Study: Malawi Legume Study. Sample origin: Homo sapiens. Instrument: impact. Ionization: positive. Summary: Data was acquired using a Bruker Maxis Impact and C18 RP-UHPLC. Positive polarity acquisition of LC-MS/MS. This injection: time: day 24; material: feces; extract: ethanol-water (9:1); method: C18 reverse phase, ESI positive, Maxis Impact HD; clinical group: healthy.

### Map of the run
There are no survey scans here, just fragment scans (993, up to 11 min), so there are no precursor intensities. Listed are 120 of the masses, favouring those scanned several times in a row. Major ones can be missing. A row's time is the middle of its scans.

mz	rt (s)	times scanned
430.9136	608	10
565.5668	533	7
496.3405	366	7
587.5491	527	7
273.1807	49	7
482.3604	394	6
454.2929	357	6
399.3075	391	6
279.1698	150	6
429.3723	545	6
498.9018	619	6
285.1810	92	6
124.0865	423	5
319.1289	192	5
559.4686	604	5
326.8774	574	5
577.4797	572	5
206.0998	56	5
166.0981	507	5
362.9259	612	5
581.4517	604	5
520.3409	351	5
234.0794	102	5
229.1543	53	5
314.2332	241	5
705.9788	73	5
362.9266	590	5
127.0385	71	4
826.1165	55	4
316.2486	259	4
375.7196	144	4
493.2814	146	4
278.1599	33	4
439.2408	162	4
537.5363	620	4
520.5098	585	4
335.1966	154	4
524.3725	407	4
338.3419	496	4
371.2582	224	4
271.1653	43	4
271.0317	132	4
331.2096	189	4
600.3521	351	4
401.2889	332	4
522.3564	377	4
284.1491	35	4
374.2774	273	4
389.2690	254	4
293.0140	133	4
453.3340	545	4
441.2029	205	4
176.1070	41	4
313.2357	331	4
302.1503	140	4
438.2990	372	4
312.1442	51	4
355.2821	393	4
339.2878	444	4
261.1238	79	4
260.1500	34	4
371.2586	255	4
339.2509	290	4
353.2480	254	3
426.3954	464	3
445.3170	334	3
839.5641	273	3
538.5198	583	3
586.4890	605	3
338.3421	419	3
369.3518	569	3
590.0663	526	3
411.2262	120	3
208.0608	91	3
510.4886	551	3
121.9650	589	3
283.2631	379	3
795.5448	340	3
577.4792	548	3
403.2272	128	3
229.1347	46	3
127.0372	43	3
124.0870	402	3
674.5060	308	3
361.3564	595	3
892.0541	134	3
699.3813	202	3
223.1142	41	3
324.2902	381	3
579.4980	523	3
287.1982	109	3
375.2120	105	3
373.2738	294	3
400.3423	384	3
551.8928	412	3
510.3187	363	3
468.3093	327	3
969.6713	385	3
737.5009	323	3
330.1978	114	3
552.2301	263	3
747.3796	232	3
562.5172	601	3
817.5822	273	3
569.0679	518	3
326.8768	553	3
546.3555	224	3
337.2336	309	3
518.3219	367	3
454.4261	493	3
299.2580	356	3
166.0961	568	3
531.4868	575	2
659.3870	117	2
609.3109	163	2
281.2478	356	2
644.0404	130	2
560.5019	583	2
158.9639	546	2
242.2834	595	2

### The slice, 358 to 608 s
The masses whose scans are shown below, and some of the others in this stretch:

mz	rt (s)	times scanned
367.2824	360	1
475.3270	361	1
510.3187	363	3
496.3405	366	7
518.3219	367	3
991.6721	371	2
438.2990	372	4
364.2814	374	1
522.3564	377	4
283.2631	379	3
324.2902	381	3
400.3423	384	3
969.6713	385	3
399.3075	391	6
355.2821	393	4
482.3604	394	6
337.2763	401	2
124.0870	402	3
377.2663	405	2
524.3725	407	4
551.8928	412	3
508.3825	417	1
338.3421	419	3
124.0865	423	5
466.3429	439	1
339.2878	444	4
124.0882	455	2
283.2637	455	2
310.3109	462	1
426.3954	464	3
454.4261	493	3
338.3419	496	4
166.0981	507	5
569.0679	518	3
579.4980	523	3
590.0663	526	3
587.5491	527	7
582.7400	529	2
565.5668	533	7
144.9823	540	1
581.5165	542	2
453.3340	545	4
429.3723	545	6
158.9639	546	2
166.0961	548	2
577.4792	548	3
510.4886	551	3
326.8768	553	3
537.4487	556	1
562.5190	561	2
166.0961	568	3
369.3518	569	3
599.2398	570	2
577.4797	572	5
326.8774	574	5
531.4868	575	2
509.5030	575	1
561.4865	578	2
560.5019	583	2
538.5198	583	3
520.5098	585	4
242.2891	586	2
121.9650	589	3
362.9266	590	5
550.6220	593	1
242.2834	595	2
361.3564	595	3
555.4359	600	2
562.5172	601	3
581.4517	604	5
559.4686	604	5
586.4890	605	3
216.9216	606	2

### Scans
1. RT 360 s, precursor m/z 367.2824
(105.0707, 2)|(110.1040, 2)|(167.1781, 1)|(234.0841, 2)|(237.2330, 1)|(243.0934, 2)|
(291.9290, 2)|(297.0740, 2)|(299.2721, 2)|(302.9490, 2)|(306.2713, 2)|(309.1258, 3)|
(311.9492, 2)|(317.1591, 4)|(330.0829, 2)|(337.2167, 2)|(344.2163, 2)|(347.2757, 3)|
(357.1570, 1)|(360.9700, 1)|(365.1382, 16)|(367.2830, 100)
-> Ion formula C20H40NaO4+; adduct and structure open. Another ion of the same compound would help confirm this.

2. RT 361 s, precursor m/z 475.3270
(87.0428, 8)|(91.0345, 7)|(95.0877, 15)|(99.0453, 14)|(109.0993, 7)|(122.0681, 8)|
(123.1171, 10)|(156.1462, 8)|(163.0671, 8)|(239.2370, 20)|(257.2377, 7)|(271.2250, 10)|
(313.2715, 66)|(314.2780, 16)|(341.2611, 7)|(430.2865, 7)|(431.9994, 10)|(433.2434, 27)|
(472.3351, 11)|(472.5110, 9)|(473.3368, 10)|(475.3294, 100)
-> Ion formula probably C25H47O8+.

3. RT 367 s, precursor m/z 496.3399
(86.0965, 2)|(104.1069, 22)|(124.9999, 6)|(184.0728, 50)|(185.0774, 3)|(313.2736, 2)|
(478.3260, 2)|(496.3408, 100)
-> Level 3: LPC 16:0 | C24H50NO7P | [M+H]+.
Assigned peaks: 86.0965 C5H12N+ | 104.1069 C5H14NO+ | 124.9999 C2H6O4P+ | 184.0728 C5H15NO4P+ | 313.2736 C19H37O3+ loss of C5H14NO4P | 478.3260 C24H49NO6P+ loss of H2O | 496.3408 C24H51NO7P+ (precursor)

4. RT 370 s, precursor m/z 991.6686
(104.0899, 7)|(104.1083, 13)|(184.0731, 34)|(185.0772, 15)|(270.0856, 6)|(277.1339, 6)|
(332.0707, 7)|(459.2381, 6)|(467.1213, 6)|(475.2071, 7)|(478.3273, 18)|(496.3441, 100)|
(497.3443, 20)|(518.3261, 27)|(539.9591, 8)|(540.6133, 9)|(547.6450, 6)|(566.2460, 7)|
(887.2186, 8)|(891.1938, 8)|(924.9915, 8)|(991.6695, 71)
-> Appears at about the same time as scan 3, and together they fit one molecule, C24H50NO7P, as [M+H]+ there and [2M+H]+ here. So this ion is probably C48H101N2O14P2+.
Assigned peaks: 104.1083 C5H14NO+ | 184.0731 C5H15NO4P+ | 566.2460 C21H46NO12P2+ | 991.6695 C48H101N2O14P2+ (precursor)

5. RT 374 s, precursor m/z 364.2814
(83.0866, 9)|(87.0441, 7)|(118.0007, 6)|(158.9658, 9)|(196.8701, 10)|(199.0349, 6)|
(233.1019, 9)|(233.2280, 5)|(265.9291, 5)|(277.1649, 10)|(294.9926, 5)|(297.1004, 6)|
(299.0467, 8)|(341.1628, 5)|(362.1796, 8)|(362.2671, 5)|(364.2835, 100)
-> Ion formula C20H39NNaO3+; adduct and structure open. Another ion of the same compound would help confirm this.

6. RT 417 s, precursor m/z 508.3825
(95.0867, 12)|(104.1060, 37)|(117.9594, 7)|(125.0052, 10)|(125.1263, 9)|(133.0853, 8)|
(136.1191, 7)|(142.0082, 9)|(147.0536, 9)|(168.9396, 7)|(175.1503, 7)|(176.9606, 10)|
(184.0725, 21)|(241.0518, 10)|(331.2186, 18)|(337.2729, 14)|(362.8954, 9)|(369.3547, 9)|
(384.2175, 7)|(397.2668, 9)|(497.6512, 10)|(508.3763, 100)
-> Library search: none. No formula scored well. Low-mass fragments fit 104.1060 C5H14NO+, 95.0867 C7H11+. Possible markers: 104.1060 (choline).

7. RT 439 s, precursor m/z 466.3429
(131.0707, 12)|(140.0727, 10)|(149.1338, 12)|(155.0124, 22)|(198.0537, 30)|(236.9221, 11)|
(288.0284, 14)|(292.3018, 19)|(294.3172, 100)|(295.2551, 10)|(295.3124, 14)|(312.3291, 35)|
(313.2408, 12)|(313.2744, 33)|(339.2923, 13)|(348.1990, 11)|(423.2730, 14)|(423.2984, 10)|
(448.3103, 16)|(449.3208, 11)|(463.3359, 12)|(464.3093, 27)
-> Ion formula probably C29H44N3O2+.

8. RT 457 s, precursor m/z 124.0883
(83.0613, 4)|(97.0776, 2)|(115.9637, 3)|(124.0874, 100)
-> Ion formula C6H10N3+; adduct and structure open.

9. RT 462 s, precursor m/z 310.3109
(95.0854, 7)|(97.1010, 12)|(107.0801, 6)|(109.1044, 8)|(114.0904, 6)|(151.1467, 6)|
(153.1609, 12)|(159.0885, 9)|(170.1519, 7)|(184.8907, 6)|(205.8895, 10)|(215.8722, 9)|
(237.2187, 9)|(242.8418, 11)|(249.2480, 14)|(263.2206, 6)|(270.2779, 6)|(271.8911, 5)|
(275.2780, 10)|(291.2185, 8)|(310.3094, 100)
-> Ion C20H40NO+, likely [M+H]+ of C20H39NO; structure open.

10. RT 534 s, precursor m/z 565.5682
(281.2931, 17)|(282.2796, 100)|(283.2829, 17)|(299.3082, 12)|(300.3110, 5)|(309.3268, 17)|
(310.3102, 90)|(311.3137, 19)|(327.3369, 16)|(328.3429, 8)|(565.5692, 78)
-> Likely N-[2-(hexadecanoylamino)ethyl]octadecanamide, CCCCCCCCCCCCCCCCCC(=O)NCCNC(=O)CCCCCCCCCCCCCCC or a close isomer (C36H72N2O2, [M+H]+). Class: Fatty Acyls.
Assigned peaks: 281.2931 C18H37N2+ | 282.2796 C18H36NO+ | 299.3082 C18H39N2O+ | 309.3268 C20H41N2+ | 310.3102 C20H40NO+ | 327.3369 C20H43N2O+ | 565.5692 C36H73N2O2+ (precursor)

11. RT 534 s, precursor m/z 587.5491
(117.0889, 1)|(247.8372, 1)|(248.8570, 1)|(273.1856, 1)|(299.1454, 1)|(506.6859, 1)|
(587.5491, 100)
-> Ion formula probably C36H72N2NaO2+. Another ion of the same compound would help confirm this.

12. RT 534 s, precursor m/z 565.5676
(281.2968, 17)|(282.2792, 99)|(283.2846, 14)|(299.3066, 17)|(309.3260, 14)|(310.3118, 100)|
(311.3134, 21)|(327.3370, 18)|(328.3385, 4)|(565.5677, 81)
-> Likely N-[2-(hexadecanoylamino)ethyl]octadecanamide, CCCCCCCCCCCCCCCCCC(=O)NCCNC(=O)CCCCCCCCCCCCCCC or a close isomer (C36H72N2O2, [M+H]+). Class: Fatty Acyls.
Assigned peaks: 281.2968 C18H37N2+ | 282.2792 C18H36NO+ | 299.3066 C18H39N2O+ | 309.3260 C20H41N2+ | 310.3118 C20H40NO+ | 327.3370 C20H43N2O+ | 565.5677 C36H73N2O2+ (precursor)

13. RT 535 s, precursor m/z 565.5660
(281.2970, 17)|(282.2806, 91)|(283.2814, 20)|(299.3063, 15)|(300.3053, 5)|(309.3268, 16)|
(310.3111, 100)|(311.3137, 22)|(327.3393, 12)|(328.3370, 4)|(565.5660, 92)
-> Likely N-[2-(hexadecanoylamino)ethyl]octadecanamide, CCCCCCCCCCCCCCCCCC(=O)NCCNC(=O)CCCCCCCCCCCCCCC or a close isomer (C36H72N2O2, [M+H]+). Class: Fatty Acyls.
Assigned peaks: 281.2970 C18H37N2+ | 282.2806 C18H36NO+ | 299.3063 C18H39N2O+ | 309.3268 C20H41N2+ | 310.3111 C20H40NO+ | 327.3393 C20H43N2O+ | 565.5660 C36H73N2O2+ (precursor)

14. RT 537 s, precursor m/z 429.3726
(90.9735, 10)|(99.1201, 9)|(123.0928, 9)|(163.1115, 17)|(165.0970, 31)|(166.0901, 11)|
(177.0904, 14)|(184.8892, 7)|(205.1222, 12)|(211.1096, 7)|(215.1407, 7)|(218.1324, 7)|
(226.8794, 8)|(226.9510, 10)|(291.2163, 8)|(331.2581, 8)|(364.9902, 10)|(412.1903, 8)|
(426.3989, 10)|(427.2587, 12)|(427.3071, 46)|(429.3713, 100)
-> Ion formula C29H49O2+; adduct and structure open. This scan alone may not settle the call.

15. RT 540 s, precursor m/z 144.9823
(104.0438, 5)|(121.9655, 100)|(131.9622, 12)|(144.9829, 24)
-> Likely inorganic or metal-containing ion.

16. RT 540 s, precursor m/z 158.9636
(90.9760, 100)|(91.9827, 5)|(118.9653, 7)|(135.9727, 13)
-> Likely salt cluster ion.

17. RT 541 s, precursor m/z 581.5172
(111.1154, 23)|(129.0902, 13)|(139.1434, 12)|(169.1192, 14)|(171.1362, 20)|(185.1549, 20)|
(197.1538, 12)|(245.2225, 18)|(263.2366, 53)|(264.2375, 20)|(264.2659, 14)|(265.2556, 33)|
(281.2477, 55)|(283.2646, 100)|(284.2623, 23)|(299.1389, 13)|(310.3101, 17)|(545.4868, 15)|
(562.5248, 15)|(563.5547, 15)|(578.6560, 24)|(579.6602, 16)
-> Ion formula C36H69O5+; adduct and structure open. This scan alone may not settle the call.

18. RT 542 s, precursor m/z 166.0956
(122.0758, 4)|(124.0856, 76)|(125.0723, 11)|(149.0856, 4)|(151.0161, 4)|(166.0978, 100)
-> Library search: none. No formula scored well. Losses from the precursor: C2H2O to 124.0856.

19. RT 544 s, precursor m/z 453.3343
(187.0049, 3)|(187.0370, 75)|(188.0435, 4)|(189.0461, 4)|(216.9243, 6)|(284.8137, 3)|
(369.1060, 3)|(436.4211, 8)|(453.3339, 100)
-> Ion formula probably C30H45O3+. This scan alone may not settle the call.

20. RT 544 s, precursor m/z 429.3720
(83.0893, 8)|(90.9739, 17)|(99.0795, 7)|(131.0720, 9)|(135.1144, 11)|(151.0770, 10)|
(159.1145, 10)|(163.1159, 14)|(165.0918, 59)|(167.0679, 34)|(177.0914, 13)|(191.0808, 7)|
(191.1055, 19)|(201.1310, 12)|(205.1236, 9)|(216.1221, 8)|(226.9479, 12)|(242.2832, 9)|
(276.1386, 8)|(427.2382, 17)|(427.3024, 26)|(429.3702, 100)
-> Ion formula probably C29H49O2+.

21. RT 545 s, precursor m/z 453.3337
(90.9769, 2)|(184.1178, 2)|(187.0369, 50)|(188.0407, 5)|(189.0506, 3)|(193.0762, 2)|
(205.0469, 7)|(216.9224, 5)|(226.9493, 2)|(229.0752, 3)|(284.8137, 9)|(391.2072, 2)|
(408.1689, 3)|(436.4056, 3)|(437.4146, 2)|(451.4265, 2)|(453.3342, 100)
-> Ion formula probably C30H45O3+. This scan alone may not settle the call.

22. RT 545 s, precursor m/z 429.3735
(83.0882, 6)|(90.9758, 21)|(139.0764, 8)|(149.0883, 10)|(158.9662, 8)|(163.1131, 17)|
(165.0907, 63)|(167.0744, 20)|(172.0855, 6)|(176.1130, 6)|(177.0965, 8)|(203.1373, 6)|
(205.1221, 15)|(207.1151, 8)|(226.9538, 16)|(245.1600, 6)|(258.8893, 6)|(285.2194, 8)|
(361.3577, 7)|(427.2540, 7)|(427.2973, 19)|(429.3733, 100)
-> Ion formula C29H49O2+; adduct and structure open.

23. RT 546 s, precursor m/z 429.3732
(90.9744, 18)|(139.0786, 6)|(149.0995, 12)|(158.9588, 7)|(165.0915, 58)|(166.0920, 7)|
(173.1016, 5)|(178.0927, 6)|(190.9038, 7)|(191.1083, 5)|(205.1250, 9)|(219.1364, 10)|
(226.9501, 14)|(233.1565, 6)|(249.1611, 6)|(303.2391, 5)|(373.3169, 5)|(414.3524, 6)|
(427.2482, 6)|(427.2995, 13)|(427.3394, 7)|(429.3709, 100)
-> Ion formula C29H49O2+; adduct and structure open.

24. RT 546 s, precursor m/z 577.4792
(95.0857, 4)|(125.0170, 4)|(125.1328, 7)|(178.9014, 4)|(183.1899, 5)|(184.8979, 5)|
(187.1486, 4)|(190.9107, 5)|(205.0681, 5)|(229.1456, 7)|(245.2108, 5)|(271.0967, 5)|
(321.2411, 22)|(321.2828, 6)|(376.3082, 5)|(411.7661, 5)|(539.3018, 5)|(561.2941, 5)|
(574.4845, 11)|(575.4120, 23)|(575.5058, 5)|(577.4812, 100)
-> Ion formula probably C36H65O5+. This scan alone may not settle the call.

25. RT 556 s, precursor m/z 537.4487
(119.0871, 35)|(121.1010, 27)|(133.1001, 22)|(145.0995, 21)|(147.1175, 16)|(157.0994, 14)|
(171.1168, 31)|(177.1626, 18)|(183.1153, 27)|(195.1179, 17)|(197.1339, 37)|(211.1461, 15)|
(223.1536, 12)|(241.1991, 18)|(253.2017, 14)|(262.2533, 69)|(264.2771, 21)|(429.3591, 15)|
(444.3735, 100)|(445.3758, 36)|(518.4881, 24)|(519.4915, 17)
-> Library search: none. No formula scored well. Low-mass fragments fit 171.1168 C13H15+, 147.1175 C11H15+, 121.1010 C9H13+.

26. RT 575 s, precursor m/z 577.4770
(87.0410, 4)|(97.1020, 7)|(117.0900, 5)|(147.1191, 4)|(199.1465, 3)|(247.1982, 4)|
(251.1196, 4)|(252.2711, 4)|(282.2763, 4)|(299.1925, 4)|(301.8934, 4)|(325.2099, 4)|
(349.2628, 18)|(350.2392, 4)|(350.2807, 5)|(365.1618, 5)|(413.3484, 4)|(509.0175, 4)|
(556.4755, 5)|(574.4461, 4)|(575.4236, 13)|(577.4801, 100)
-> Ion formula probably C34H66NaO5+. Another ion of the same compound would help confirm this.

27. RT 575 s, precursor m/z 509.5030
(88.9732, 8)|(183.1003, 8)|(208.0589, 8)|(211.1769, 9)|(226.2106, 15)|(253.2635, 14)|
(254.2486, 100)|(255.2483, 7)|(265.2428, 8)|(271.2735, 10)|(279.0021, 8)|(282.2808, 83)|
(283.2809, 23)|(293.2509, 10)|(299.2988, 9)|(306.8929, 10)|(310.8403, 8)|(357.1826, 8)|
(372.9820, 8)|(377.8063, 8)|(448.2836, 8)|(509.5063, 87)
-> [M+H]+ of C32H64N2O2; a weak lead is N-[2-(tetradecanoylamino)ethyl]hexadecanamide, CCCCCCCCCCCCCCCC(=O)NCCNC(=O)CCCCCCCCCCCCC or something close to it. This scan alone may not settle the call.
Assigned peaks: 253.2635 C16H33N2+ | 254.2486 C16H32NO+ | 271.2735 C16H35N2O+ | 282.2808 C18H36NO+ | 509.5063 C32H65N2O2+ (precursor)

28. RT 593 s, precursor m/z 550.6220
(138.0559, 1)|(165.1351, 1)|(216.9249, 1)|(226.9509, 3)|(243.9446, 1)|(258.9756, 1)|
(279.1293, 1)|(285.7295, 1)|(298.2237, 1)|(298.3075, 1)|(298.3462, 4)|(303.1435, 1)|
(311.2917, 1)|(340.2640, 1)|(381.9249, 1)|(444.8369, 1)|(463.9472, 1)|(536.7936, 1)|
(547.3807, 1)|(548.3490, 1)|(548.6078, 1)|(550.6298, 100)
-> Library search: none. No formula scored well. Low-mass fragments fit 138.0559 C7H8NO2+.

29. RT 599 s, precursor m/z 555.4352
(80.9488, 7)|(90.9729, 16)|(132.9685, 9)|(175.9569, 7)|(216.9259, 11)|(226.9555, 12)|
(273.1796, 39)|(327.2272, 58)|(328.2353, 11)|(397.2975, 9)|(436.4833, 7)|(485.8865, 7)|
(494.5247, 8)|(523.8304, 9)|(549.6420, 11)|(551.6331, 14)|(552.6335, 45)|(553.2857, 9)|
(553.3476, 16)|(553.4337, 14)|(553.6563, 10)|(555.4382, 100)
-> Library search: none. No formula scored well.

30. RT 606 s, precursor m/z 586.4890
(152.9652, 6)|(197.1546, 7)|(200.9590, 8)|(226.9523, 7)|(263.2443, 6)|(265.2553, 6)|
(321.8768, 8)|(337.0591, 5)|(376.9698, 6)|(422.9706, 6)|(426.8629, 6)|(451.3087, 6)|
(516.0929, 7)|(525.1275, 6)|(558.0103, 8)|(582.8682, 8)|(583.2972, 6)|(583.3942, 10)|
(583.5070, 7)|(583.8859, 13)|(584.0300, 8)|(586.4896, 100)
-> Ion formula probably C36H66NaO4+. What was isolated is the M+1 isotope of that ion.

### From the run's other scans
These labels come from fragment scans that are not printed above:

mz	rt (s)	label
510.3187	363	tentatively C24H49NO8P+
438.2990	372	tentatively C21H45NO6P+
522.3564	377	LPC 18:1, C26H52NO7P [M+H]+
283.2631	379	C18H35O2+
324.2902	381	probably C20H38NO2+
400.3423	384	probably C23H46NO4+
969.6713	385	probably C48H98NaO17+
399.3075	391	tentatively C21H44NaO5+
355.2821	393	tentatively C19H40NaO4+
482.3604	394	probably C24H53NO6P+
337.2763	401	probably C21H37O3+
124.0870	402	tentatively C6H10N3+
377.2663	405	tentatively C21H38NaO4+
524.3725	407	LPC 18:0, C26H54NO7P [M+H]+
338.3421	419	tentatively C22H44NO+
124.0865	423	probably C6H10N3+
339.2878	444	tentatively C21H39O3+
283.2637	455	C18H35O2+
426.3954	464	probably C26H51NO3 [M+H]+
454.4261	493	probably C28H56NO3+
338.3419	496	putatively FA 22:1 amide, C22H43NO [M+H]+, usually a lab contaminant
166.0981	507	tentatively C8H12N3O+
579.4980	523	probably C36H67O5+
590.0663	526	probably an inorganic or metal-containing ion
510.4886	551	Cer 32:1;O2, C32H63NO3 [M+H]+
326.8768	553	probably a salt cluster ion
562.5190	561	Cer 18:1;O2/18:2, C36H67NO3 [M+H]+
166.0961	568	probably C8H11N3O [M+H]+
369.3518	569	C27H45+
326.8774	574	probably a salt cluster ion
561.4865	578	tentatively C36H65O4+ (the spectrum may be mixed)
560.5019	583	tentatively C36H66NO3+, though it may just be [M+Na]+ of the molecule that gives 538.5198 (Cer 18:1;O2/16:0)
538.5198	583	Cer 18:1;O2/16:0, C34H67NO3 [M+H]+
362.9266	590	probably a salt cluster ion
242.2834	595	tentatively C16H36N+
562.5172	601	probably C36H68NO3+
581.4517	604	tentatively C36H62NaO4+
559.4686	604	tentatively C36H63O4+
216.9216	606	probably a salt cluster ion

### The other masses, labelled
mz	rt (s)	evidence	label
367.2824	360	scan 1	probably C20H40NaO4+
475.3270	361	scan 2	tentatively C25H47O8+
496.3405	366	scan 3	LPC 16:0, C24H50NO7P [M+H]+
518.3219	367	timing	probably [M+Na]+ of the molecule that gives 496.3405 (LPC 16:0)
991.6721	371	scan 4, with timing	probably [2M+H]+ of the molecule that gives 496.3405 (LPC 16:0)
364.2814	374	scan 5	probably C20H39NNaO3+
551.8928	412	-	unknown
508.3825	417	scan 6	unknown
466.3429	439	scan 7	tentatively C29H44N3O2+
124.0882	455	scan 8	probably C6H10N3+
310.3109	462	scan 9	probably C20H39NO [M+H]+
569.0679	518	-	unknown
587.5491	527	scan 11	tentatively C36H72N2NaO2+
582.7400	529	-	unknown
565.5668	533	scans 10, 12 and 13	likely N-[2-(hexadecanoylamino)ethyl]octadecanamide or an isomer, C36H72N2O2 [M+H]+, usually a lab contaminant
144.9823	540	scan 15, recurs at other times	probably an inorganic or metal-containing ion (perhaps background, or a peak's tail)
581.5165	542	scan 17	probably C36H69O5+
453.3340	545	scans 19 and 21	tentatively C30H45O3+
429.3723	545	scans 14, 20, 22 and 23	probably C29H49O2+
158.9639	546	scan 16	probably a salt cluster ion
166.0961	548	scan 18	unknown
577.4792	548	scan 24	tentatively C36H65O5+
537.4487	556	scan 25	unknown
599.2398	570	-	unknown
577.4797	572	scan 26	tentatively C34H66NaO5+
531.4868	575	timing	probably [M+Na]+ of the molecule that gives 509.5030 (C32H64N2O2), usually a lab contaminant
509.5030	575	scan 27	tentatively N-[2-(tetradecanoylamino)ethyl]hexadecanamide or an isomer, C32H64N2O2 [M+H]+, usually a lab contaminant
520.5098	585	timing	probably [M+H-H2O]+ of the molecule that gives 538.5198 (Cer 18:1;O2/16:0)
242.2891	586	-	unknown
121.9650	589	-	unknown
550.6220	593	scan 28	unknown
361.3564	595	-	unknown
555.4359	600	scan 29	unknown
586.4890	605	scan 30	perhaps an isotope peak of C36H66NaO4+

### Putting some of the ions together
- At 366 s, 3 masses probably come from one molecule, LPC 16:0 (C24H50NO7P): 496.3405 [M+H]+, 518.3219 [M+Na]+ and 991.6721 [2M+H]+.
- At 575 s, 2 masses probably come from one molecule, tentatively N-[2-(tetradecanoylamino)ethyl]hexadecanamide or an isomer (C32H64N2O2), usually a lab contaminant: 509.5030 [M+H]+ and 531.4868 [M+Na]+.
- At 583 s, 2 masses probably come from one molecule, Cer 18:1;O2/16:0 (C34H67NO3): 538.5198 [M+H]+ and 520.5098 [M+H-H2O]+.